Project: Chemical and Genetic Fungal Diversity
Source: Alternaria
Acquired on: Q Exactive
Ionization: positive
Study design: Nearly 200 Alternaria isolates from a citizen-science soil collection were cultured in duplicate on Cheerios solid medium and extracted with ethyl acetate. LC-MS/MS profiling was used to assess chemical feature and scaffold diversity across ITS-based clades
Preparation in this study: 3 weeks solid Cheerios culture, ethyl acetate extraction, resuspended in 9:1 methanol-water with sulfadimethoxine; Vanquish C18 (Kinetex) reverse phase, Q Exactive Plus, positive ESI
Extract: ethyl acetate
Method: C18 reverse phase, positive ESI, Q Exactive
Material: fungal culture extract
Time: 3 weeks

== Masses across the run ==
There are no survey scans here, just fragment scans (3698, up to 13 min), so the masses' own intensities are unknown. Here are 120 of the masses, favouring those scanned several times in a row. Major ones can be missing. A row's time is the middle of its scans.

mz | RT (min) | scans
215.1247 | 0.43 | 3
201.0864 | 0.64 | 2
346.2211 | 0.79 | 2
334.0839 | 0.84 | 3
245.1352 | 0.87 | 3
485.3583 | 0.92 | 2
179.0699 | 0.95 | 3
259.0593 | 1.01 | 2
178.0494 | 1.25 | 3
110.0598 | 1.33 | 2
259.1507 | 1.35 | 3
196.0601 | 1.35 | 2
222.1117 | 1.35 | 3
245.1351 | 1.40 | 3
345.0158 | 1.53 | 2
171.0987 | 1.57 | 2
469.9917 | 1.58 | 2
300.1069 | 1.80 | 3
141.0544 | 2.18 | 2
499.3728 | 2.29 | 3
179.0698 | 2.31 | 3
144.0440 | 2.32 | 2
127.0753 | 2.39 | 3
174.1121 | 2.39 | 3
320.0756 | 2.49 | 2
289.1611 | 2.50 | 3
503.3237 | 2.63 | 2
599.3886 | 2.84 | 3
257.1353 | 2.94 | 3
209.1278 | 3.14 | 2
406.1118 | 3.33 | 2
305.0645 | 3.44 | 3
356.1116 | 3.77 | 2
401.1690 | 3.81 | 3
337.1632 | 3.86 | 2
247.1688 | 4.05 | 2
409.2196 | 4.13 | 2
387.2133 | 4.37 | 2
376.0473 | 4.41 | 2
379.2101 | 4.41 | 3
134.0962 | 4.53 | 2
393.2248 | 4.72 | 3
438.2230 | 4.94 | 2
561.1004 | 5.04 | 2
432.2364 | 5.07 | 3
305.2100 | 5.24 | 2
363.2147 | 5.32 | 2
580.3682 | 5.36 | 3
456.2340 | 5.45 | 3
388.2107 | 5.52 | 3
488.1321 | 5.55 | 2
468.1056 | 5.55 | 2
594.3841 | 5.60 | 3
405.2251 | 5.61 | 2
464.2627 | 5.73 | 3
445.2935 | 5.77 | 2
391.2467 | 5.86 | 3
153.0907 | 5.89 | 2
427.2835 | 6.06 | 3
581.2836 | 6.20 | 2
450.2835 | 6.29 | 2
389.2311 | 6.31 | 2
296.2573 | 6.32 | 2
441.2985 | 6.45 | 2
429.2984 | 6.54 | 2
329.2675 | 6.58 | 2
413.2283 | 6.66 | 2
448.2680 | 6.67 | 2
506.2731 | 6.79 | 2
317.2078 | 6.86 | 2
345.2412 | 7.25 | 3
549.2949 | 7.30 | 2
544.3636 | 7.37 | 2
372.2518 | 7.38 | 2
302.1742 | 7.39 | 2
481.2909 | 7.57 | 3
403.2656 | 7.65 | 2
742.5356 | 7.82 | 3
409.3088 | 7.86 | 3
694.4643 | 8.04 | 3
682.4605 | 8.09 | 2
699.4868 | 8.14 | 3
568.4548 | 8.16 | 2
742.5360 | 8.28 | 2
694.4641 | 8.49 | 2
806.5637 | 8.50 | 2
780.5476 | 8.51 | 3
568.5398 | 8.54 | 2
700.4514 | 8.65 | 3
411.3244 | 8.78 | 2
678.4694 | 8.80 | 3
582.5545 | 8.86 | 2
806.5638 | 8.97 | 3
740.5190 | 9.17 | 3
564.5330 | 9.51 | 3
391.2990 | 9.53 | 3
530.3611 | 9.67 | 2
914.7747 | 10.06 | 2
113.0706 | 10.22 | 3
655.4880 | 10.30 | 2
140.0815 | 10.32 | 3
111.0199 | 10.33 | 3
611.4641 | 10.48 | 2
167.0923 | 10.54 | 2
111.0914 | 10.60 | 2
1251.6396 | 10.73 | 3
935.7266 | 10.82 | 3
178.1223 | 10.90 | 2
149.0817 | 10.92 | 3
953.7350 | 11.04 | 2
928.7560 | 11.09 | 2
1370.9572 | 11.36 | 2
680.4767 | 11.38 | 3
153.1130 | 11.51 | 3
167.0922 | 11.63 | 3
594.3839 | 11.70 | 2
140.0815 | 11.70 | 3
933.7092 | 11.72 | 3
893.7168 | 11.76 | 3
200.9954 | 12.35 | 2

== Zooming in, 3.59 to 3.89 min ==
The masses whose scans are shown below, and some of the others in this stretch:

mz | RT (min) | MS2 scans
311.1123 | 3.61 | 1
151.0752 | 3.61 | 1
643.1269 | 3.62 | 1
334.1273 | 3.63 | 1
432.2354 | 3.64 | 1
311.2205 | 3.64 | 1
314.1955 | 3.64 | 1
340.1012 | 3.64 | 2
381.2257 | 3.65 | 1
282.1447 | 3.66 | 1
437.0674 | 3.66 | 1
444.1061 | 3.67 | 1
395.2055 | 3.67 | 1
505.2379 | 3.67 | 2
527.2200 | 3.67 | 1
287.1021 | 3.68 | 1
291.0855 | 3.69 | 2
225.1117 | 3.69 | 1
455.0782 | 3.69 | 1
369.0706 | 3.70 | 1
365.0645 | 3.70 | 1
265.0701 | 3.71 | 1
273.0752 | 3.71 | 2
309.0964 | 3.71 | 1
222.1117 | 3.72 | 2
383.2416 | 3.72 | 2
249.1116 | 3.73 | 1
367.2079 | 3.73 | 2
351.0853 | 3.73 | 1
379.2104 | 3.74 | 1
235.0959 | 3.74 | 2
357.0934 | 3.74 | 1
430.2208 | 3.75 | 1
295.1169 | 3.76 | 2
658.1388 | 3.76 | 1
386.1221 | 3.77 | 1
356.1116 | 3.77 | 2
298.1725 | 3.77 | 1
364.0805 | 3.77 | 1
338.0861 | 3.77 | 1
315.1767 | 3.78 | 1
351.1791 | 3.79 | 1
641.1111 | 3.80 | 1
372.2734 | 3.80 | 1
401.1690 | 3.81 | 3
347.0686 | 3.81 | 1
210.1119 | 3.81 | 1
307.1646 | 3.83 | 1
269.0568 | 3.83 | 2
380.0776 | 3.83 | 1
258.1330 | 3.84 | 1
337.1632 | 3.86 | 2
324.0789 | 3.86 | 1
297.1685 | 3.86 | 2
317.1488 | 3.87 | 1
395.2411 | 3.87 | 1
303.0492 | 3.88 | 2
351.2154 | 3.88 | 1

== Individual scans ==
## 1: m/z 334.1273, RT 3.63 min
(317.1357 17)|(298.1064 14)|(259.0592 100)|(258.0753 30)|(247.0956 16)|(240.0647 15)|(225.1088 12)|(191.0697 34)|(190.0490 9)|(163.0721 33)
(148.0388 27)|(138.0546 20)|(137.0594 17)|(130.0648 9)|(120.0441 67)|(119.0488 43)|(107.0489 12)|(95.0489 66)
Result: Likely formula C17H19NO6 ([M+H]+, ion C17H20NO6+). (p = 0.92).
Peaks:
- 298.1064 = C17H16NO4+ (2 H2O lost)
- 259.0592 = C14H11O5+ (C3H9NO lost)
- 258.0753 = C14H12NO4+ (C3H8O2 lost)
- 247.0956 = C14H15O4+ (C3H5NO2 lost)
- 240.0647 = C14H10NO3+
- 191.0697 = C11H11O3+
- 190.0490 = C10H8NO3+
- 148.0388 = C8H6NO2+
- 138.0546 = C7H8NO2+
- 137.0594 = C8H9O2+
- 130.0648 = C9H8N+
- 120.0441 = C7H6NO+
- 119.0488 = C8H7O+
- 107.0489 = C7H7O+
- 95.0489 = C6H7O+

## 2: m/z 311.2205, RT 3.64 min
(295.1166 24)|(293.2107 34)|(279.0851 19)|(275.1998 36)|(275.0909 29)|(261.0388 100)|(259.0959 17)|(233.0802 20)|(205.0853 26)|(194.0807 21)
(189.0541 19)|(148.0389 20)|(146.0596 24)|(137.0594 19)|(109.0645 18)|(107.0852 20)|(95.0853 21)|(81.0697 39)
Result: Composition C18H31O4+; not identified further. Some main peaks are unassigned, so the spectrum may be mixed.

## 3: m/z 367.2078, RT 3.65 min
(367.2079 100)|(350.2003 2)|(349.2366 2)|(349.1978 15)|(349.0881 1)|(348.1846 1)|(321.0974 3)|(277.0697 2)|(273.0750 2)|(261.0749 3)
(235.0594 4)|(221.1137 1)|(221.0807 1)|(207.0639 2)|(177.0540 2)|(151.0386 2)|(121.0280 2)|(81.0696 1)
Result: Composition C18H32NaO6+; not identified further. (p = 0.91).
Candidates for C18H32O6 [M+Na]+, with the chance of each:
- delta14-10-PhytoF, CCC(O)C=CC1OC(C(O)CCCCCCCC(=O)O)CC1O, p=14%
- something else, p=86%
Peaks:
- 367.2079 = precursor
- 349.1978 = C18H30NaO5+ (H2O lost)
- 221.1137 = C11H18NaO3+
- 177.0540 = C10H9O3+
- 151.0386 = C8H7O3+
- 121.0280 = C7H5O2+
- 81.0696 = C6H9+

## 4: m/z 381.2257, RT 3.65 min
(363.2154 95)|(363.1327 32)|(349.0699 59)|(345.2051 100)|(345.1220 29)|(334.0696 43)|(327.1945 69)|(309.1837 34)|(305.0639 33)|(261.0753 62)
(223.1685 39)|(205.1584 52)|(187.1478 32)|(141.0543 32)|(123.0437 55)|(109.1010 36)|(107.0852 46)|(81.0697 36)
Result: Likely formula C21H32O6 ([M+H]+, ion C21H33O6+). (p = 0.81). Likely class: Steroids and steroid derivatives.
Candidates for C21H32O6 [M+H]+, with the chance of each:
- CC12CC(O)C(O)CC1CCC1C2C2CC3(C(O)O2)C(C(=O)CO)CCC13, p=38%
- something else, p=62%
Peaks:
- 363.2154 = C21H31O5+ (H2O lost)
- 345.2051 = C21H29O4+ (2 H2O lost)
- 327.1945 = C21H27O3+ (3 H2O lost)
- 309.1837 = C21H25O2+
- 223.1685 = C14H23O2+
- 205.1584 = C14H21O+
- 187.1478 = C14H19+
- 141.0543 = C7H9O3+
- 123.0437 = C7H7O2+
- 109.1010 = C8H13+
- 107.0852 = C8H11+
- 81.0697 = C6H9+

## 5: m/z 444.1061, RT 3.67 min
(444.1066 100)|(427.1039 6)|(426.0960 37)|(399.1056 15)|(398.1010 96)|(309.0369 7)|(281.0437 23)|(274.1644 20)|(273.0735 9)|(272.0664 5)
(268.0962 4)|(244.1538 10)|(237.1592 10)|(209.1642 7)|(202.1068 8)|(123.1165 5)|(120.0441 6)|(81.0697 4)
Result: Composition C25H18NO7+; not identified further. (p = 0.93).
Peaks:
- 444.1066 = precursor
- 426.0960 = C25H16NO6+ (H2O lost)
- 398.1010 = C24H16NO5+ (CH2O2 lost)
- 281.0437 = C16H9O5+
- 120.0441 = C7H6NO+

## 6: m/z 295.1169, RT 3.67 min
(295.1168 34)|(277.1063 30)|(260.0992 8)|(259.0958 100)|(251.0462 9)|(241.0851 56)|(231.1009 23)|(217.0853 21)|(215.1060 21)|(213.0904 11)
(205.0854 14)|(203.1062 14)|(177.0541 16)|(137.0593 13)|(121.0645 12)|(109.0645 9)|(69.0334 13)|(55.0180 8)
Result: Composition C15H19O6+; not identified further. (p = 1.00).
Peaks:
- 295.1168 = precursor
- 277.1063 = C15H17O5+ (H2O lost)
- 259.0958 = C15H15O4+ (2 H2O lost)
- 241.0851 = C15H13O3+ (3 H2O lost)
- 231.1009 = C14H15O3+ (CH2O2 + H2O lost)
- 217.0853 = C13H13O3+ (C2H6O3 lost)
- 215.1060 = C14H15O2+ (CH4O4 lost)
- 213.0904 = C14H13O2+
- 205.0854 = C12H13O3+ (C3H6O3 lost)
- 203.1062 = C13H15O2+ (C2H4O4 lost)
- 177.0541 = C10H9O3+
- 137.0593 = C8H9O2+
- 121.0645 = C8H9O+
- 109.0645 = C7H9O+
- 69.0334 = C4H5O+
- 55.0180 = C3H3O+

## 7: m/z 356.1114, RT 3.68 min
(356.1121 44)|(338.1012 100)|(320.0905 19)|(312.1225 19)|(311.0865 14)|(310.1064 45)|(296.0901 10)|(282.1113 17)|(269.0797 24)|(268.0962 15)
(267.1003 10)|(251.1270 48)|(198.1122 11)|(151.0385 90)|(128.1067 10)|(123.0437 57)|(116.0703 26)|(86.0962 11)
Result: Composition C19H18NO6+; not identified further. (p = 0.94).
Peaks:
- 356.1121 = precursor
- 338.1012 = C19H16NO5+ (H2O lost)
- 320.0905 = C19H14NO4+ (2 H2O lost)
- 312.1225 = C18H18NO4+ (CO2 lost)
- 310.1064 = C18H16NO4+ (CH2O2 lost)
- 296.0901 = C17H14NO4+ (C2H4O2 lost)
- 282.1113 = C17H16NO3+ (C2H2O3 lost)
- 269.0797 = C16H13O4+ (C3H5NO2 lost)
- 268.0962 = C16H14NO3+ (C3H4O3 lost)
- 267.1003 = C17H15O3+ (C2H3NO3 lost)
- 151.0385 = C8H7O3+
- 123.0437 = C7H7O2+
- 116.0703 = C5H10NO2+

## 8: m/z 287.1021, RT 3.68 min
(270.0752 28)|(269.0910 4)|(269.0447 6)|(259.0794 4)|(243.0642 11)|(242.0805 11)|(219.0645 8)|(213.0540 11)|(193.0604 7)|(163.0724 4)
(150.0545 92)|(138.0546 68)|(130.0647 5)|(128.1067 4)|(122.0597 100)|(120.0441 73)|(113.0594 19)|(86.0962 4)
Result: Composition C15H15N2O4+; not identified further. (p = 0.99).
Peaks:
- 270.0752 = C15H12NO4+ (NH3 lost)
- 243.0642 = C14H11O4+ (CH4N2 lost)
- 242.0805 = C14H12NO3+ (CH3NO lost)
- 219.0645 = C12H11O4+ (C3H4N2 lost)
- 213.0540 = C13H9O3+ (C2H6N2O lost)
- 193.0604 = C9H9N2O3+ (C6H6O lost)
- 150.0545 = C8H8NO2+
- 138.0546 = C7H8NO2+
- 130.0647 = C9H8N+
- 122.0597 = C7H8NO+
- 120.0441 = C7H6NO+
- 113.0594 = C6H9O2+

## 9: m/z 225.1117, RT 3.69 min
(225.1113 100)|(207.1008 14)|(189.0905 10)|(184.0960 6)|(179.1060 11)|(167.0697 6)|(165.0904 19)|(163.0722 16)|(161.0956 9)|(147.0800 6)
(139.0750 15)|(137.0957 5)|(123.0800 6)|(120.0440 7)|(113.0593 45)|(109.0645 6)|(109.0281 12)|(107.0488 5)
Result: Composition C12H17O4+; not identified further. (p = 1.00).
Peaks:
- 225.1113 = precursor
- 207.1008 = C12H15O3+ (H2O lost)
- 189.0905 = C12H13O2+ (2 H2O lost)
- 179.1060 = C11H15O2+ (CH2O2 lost)
- 167.0697 = C9H11O3+ (C3H6O lost)
- 165.0904 = C10H13O2+ (C2H4O2 lost)
- 161.0956 = C11H13O+ (CH2O2 + H2O lost)
- 147.0800 = C10H11O+ (C2H6O3 lost)
- 139.0750 = C8H11O2+ (C4H6O2 lost)
- 137.0957 = C9H13O+ (C3H4O3 lost)
- 123.0800 = C8H11O+
- 113.0593 = C6H9O2+
- 109.0645 = C7H9O+
- 109.0281 = C6H5O2+
- 107.0488 = C7H7O+

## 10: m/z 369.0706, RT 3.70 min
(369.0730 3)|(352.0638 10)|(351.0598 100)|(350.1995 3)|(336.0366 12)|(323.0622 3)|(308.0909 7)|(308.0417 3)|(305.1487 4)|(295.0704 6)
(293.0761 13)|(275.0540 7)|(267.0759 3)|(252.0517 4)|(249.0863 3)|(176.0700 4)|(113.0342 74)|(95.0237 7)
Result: C18H13N2O7+ fits the precursor's mass; [M+H]+ of C18H12N2O7. Structure not assigned.
Peaks:
- 369.0730 = precursor
- 351.0598 = C18H11N2O6+ (H2O lost)
- 295.0704 = C16H11N2O4+ (C2H2O3 lost)
- 275.0540 = C14H11O6+ (C4H2N2O lost)
- 113.0342 = C4H5N2O2+
- 95.0237 = C4H3N2O+

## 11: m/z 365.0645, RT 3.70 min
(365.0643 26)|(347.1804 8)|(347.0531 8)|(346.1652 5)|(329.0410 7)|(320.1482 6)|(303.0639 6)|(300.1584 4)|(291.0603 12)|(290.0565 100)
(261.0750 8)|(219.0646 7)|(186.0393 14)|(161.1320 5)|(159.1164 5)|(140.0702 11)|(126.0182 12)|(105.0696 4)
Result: Likely formula C20H12O7 ([M+H]+, ion C20H13O7+). (p = 0.79).
Candidates for C20H12O7 [M+H]+, with the chance of each:
- asperlone A, O=C1C2=C3C(=CC(=O)c4c(O)cccc43)OC2(O)Cc2cc(O)cc(O)c21, p=5%
- Gallein, O=C1OC2(c3ccccc31)c1ccc(O)c(O)c1Oc1c2ccc(O)c1O, p=5%
- something else, p=90%
Peaks:
- 365.0643 = precursor
- 347.0531 = C20H11O6+ (H2O lost)
- 303.0639 = C19H11O4+ (CH2O3 lost)
- 290.0565 = C18H10O4+•

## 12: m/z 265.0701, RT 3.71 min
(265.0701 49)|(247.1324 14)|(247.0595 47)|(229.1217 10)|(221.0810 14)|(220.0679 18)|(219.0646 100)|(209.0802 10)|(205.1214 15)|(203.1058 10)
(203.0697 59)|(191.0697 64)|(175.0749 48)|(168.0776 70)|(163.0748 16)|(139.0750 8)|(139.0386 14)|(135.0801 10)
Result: Likely formula C13H12O6 ([M+H]+, ion C13H13O6+). (p = 0.82).
Peaks:
- 265.0701 = precursor
- 247.0595 = C13H11O5+ (H2O lost)
- 221.0810 = C12H13O4+ (CO2 lost)
- 219.0646 = C12H11O4+ (CH2O2 lost)
- 209.0802 = C11H13O4+ (C2O2 lost)
- 203.0697 = C12H11O3+ (CH2O3 lost)
- 191.0697 = C11H11O3+ (C2H2O3 lost)
- 175.0749 = C11H11O2+ (C2H2O4 lost)
- 163.0748 = C10H11O2+
- 139.0386 = C7H7O3+
- 135.0801 = C9H11O+

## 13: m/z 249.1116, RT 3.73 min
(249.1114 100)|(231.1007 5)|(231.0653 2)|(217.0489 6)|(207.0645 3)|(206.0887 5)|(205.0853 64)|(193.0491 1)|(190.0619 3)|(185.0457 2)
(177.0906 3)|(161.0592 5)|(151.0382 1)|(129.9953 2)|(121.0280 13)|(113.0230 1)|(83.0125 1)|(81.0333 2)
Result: Composition C14H17O4+; not identified further. (p = 1.00).
Peaks:
- 249.1114 = precursor
- 231.1007 = C14H15O3+ (H2O lost)
- 207.0645 = C11H11O4+ (C3H6 lost)
- 205.0853 = C12H13O3+ (C2H4O lost)
- 177.0906 = C11H13O2+ (C3H4O2 lost)
- 161.0592 = C10H9O2+ (C4H8O2 lost)
- 121.0280 = C7H5O2+

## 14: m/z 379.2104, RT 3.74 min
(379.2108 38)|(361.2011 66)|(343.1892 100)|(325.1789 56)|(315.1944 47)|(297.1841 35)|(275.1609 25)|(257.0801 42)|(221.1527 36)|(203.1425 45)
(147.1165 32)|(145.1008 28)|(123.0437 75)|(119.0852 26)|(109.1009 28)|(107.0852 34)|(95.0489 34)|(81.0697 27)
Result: Composition C21H31O6+; not identified further. (p = 1.00).
Peaks:
- 379.2108 = precursor
- 361.2011 = C21H29O5+ (H2O lost)
- 343.1892 = C21H27O4+ (2 H2O lost)
- 325.1789 = C21H25O3+ (3 H2O lost)
- 315.1944 = C20H27O3+ (CH2O2 + H2O lost)
- 297.1841 = C20H25O2+
- 221.1527 = C14H21O2+
- 203.1425 = C14H19O+
- 147.1165 = C11H15+
- 145.1008 = C11H13+
- 123.0437 = C7H7O2+
- 119.0852 = C9H11+
- 109.1009 = C8H13+
- 107.0852 = C8H11+
- 95.0489 = C6H7O+
- 81.0697 = C6H9+

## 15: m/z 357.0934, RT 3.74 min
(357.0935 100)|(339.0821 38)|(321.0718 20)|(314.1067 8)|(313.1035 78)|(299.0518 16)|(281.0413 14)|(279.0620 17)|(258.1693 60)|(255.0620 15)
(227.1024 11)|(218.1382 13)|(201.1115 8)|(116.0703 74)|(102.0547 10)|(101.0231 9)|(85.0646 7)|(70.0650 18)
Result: Losses from the precursor: H2O to 339.0821, 2 H2O to 321.0718, CO2 to 313.1035. Fragments with one fitting formula: 116.0703 C5H10NO2+, 102.0547 C4H8NO2+, 101.0231 C4H5O3+, 85.0646 C5H9O+, 70.0650 C4H8N+. Possible markers: 70.0650 (proline immonium). No formula scored well. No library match.

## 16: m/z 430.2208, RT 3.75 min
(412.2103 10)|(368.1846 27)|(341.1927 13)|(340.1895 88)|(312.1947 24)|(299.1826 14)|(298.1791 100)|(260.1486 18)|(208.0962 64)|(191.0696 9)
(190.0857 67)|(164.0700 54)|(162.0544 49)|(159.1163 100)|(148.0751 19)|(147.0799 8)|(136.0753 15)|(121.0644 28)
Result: Composition C24H32NO6+; not identified further. (p = 0.96).
Peaks:
- 412.2103 = C24H30NO5+ (H2O lost)
- 368.1846 = C22H26NO4+ (C2H6O2 lost)
- 340.1895 = C21H26NO3+ (C3H6O3 lost)
- 312.1947 = C20H26NO2+
- 298.1791 = C19H24NO2+
- 260.1486 = C12H22NO5+
- 208.0962 = C11H14NO3+
- 191.0696 = C11H11O3+
- 190.0857 = C11H12NO2+
- 164.0700 = C9H10NO2+
- 162.0544 = C9H8NO2+
- 159.1163 = C12H15+
- 148.0751 = C9H10NO+
- 147.0799 = C10H11O+
- 136.0753 = C8H10NO+
- 121.0644 = C8H9O+

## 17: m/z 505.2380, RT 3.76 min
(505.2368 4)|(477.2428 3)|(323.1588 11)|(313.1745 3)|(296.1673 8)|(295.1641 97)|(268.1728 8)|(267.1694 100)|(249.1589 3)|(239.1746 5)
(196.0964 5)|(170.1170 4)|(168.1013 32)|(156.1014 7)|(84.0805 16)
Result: Ranked ion formulas (unconfirmed): C22H37N2O11+, score 0.62; C23H41N2O6S2+, score 0.11. If C22H37N2O11+: fragments: 323.1588 C16H23N2O5+, 295.1641 C15H23N2O4+, 267.1694 C14H23N2O3+, 239.1746 C13H23N2O2+, 196.0964 C10H14NO3+, 170.1170 C9H16NO2+, 168.1013 C9H14NO2+, 156.1014 C8H14NO2+, 84.0805 C5H10N+. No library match.

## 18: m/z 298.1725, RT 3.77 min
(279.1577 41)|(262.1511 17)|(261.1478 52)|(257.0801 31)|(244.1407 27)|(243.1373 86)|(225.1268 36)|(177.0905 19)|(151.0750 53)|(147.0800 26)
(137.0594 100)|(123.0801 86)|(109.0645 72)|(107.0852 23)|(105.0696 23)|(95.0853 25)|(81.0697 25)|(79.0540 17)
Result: Fragments with one fitting formula: 95.0853 C7H11+, 81.0697 C6H9+, 79.0540 C6H7+. No formula scored well. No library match.

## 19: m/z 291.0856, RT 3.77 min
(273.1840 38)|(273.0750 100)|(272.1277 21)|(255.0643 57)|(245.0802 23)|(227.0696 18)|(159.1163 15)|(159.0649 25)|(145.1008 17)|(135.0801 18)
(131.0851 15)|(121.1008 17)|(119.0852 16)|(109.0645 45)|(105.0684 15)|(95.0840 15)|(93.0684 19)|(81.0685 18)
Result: Composition C15H15O6+; not identified further. (p = 0.99).
Peaks:
- 273.0750 = C15H13O5+ (H2O lost)
- 255.0643 = C15H11O4+ (2 H2O lost)
- 245.0802 = C14H13O4+ (CH2O2 lost)
- 227.0696 = C14H11O3+ (CH2O2 + H2O lost)
- 159.1163 = C12H15+
- 159.0649 = C7H11O4+
- 145.1008 = C11H13+
- 135.0801 = C9H11O+
- 131.0851 = C10H11+
- 119.0852 = C9H11+
- 109.0645 = C7H9O+

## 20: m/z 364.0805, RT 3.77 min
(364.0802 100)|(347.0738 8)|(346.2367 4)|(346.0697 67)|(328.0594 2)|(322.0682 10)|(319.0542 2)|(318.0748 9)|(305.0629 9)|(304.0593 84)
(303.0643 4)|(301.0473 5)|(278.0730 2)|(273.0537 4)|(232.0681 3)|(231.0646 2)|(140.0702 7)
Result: Tentative composition C20H14NO6+. (p = 0.59).
Peaks:
- 364.0802 = precursor
- 346.0697 = C20H12NO5+ (H2O lost)
- 318.0748 = C19H12NO4+ (CH2O2 lost)
- 304.0593 = C18H10NO4+ (C2H4O2 lost)
- 303.0643 = C19H11O4+ (CH3NO2 lost)

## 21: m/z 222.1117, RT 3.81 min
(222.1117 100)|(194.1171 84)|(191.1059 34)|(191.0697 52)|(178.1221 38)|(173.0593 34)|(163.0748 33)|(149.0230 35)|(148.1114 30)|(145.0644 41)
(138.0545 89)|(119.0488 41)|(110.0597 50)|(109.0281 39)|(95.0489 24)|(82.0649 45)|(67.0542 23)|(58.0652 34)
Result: Composition C12H16NO3+; not identified further. (p = 0.99).
Peaks:
- 222.1117 = precursor
- 194.1171 = C11H16NO2+ (CO lost)
- 191.0697 = C11H11O3+ (CH5N lost)
- 178.1221 = C11H16NO+ (CO2 lost)
- 173.0593 = C11H9O2+
- 163.0748 = C10H11O2+ (C2H5NO lost)
- 149.0230 = C8H5O3+ (C4H11N lost)
- 148.1114 = C10H14N+ (C2H2O3 lost)
- 145.0644 = C10H9O+ (C2H7NO2 lost)
- 138.0545 = C7H8NO2+ (C5H8O lost)
- 119.0488 = C8H7O+
- 110.0597 = C6H8NO+
- 109.0281 = C6H5O2+
- 95.0489 = C6H7O+
- 82.0649 = C5H8N+
- 67.0542 = C5H7+
- 58.0652 = C3H8N+

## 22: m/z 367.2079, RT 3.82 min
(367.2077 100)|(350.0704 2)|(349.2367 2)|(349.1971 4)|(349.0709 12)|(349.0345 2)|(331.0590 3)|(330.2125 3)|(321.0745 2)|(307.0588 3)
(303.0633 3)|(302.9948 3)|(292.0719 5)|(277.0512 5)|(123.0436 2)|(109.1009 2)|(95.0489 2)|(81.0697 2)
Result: Tentative composition C18H32NaO6+. This scan alone may not settle the call.

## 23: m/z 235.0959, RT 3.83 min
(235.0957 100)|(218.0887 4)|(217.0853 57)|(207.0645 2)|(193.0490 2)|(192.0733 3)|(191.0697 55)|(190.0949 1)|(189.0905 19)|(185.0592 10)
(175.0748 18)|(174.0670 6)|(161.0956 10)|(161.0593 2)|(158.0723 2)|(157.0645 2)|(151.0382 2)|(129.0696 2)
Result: Composition C13H15O4+; not identified further. (p = 1.00).
Peaks:
- 235.0957 = precursor
- 217.0853 = C13H13O3+ (H2O lost)
- 193.0490 = C10H9O4+ (C3H6 lost)
- 191.0697 = C11H11O3+ (C2H4O lost)
- 189.0905 = C12H13O2+ (CH2O2 lost)
- 185.0592 = C12H9O2+
- 175.0748 = C11H11O2+ (C2H4O2 lost)
- 174.0670 = C11H10O2+•
- 161.0956 = C11H13O+ (C2H2O3 lost)

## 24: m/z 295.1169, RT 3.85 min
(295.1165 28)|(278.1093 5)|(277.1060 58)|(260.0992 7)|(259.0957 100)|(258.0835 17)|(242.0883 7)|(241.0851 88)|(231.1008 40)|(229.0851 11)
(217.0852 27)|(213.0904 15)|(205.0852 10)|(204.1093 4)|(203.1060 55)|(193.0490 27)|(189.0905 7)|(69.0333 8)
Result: Likely formula C15H18O6 ([M+H]+, ion C15H19O6+). (p = 1.00).
Candidates for C15H18O6 [M+H]+, with the chance of each:
- COc1cc(O)c2c(c1)C1CC(O)C(O)CC1(C)OC2=O, p=29%
- Scytalol A, COc1cc(O)c2c(c1)C(O)C1CC(C)(O)OCC1C2=O, p=3%
- something else, p=68%
Peaks:
- 295.1165 = precursor
- 277.1060 = C15H17O5+ (H2O lost)
- 259.0957 = C15H15O4+ (2 H2O lost)
- 241.0851 = C15H13O3+ (3 H2O lost)
- 231.1008 = C14H15O3+ (CH2O2 + H2O lost)
- 229.0851 = C14H13O3+
- 217.0852 = C13H13O3+ (C2H6O3 lost)
- 213.0904 = C14H13O2+
- 205.0852 = C12H13O3+ (C3H6O3 lost)
- 203.1060 = C13H15O2+ (C2H4O4 lost)
- 193.0490 = C10H9O4+
- 189.0905 = C12H13O2+
- 69.0333 = C4H5O+

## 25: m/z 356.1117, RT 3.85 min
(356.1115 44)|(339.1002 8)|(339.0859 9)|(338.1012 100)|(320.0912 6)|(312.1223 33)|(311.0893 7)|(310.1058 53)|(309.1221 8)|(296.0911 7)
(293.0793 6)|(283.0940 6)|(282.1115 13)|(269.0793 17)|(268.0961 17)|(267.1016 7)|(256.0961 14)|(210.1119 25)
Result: Likely formula C19H17NO6 ([M+H]+, ion C19H18NO6+). (p = 0.85).
Candidates for C19H17NO6 [M+H]+, with the chance of each:
- Cc1cc(O)c2oc(=O)c(=N)c(O)c3c2c1C1=C(C3=O)C(C)(C)C(C)O1, p=32%
- something else, p=68%
Peaks:
- 356.1115 = precursor
- 339.0859 = C19H15O6+ (NH3 lost)
- 338.1012 = C19H16NO5+ (H2O lost)
- 320.0912 = C19H14NO4+ (2 H2O lost)
- 312.1223 = C18H18NO4+ (CO2 lost)
- 310.1058 = C18H16NO4+ (CH2O2 lost)
- 296.0911 = C17H14NO4+ (C2H4O2 lost)
- 293.0793 = C18H13O4+ (CH5NO2 lost)
- 282.1115 = C17H16NO3+ (C2H2O3 lost)
- 269.0793 = C16H13O4+ (C3H5NO2 lost)
- 268.0961 = C16H14NO3+ (C3H4O3 lost)
- 267.1016 = C17H15O3+ (C2H3NO3 lost)
- 256.0961 = C15H14NO3+

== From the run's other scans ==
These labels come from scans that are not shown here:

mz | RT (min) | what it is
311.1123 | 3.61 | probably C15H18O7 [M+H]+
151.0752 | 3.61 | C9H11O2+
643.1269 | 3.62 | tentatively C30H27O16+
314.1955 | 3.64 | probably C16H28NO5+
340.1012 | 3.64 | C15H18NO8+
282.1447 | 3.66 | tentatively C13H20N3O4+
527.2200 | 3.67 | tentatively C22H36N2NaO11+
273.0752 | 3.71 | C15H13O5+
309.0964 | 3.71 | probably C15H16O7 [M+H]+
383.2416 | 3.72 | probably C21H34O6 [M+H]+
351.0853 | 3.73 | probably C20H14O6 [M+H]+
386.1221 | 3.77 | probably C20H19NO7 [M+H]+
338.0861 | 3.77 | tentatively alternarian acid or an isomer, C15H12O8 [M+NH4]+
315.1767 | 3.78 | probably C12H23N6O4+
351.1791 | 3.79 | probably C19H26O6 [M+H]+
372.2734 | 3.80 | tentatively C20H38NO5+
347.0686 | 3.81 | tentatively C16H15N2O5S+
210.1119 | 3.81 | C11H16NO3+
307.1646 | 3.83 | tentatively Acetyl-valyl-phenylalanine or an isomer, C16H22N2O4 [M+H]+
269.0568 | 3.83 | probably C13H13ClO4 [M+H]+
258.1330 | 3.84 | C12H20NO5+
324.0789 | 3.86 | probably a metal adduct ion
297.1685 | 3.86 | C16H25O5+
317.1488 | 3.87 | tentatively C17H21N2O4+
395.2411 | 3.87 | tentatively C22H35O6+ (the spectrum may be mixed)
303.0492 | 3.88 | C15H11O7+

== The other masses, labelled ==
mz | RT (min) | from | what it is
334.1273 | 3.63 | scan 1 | probably C17H19NO6 [M+H]+
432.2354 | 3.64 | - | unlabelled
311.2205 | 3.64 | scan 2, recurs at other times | probably C18H31O4+ (the spectrum may be mixed) (perhaps background, or a peak's tail)
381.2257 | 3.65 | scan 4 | probably C21H32O6 [M+H]+
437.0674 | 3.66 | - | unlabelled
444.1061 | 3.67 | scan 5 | C25H18NO7+
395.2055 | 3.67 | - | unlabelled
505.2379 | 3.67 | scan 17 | unlabelled
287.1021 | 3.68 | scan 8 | C15H15N2O4+
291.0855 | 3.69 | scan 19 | C15H15O6+
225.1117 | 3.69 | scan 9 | C12H17O4+
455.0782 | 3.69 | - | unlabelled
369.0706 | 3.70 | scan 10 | probably C18H12N2O7 [M+H]+
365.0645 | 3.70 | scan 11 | probably C20H12O7 [M+H]+
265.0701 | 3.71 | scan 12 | probably C13H12O6 [M+H]+
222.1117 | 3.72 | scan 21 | C12H16NO3+
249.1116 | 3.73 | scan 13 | C14H17O4+
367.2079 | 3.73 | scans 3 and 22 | C18H32NaO6+
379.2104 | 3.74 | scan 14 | C21H31O6+
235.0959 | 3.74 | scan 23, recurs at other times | C13H15O4+ (perhaps background, or a peak's tail)
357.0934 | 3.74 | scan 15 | unlabelled
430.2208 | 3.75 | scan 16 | C24H32NO6+
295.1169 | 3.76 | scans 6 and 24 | probably C15H18O6 [M+H]+
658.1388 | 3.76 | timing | probably [2M+NH4]+ of the molecule that gives 338.0861 (tentatively alternarian acid or an isomer)
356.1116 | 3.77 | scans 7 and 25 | probably C19H17NO6 [M+H]+
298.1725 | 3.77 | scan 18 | unlabelled
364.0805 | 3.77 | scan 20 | tentatively C20H14NO6+
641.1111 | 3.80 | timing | probably [2M+H]+ of the molecule that gives 338.0861 (tentatively alternarian acid or an isomer)
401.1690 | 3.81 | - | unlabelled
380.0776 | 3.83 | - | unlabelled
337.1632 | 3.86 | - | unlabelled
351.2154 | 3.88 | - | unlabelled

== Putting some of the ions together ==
- At 3.77 min, 3 masses probably come from one molecule, tentatively alternarian acid or an isomer (C15H12O8): 338.0861 [M+NH4]+, 641.1111 [2M+H]+ and 658.1388 [2M+NH4]+.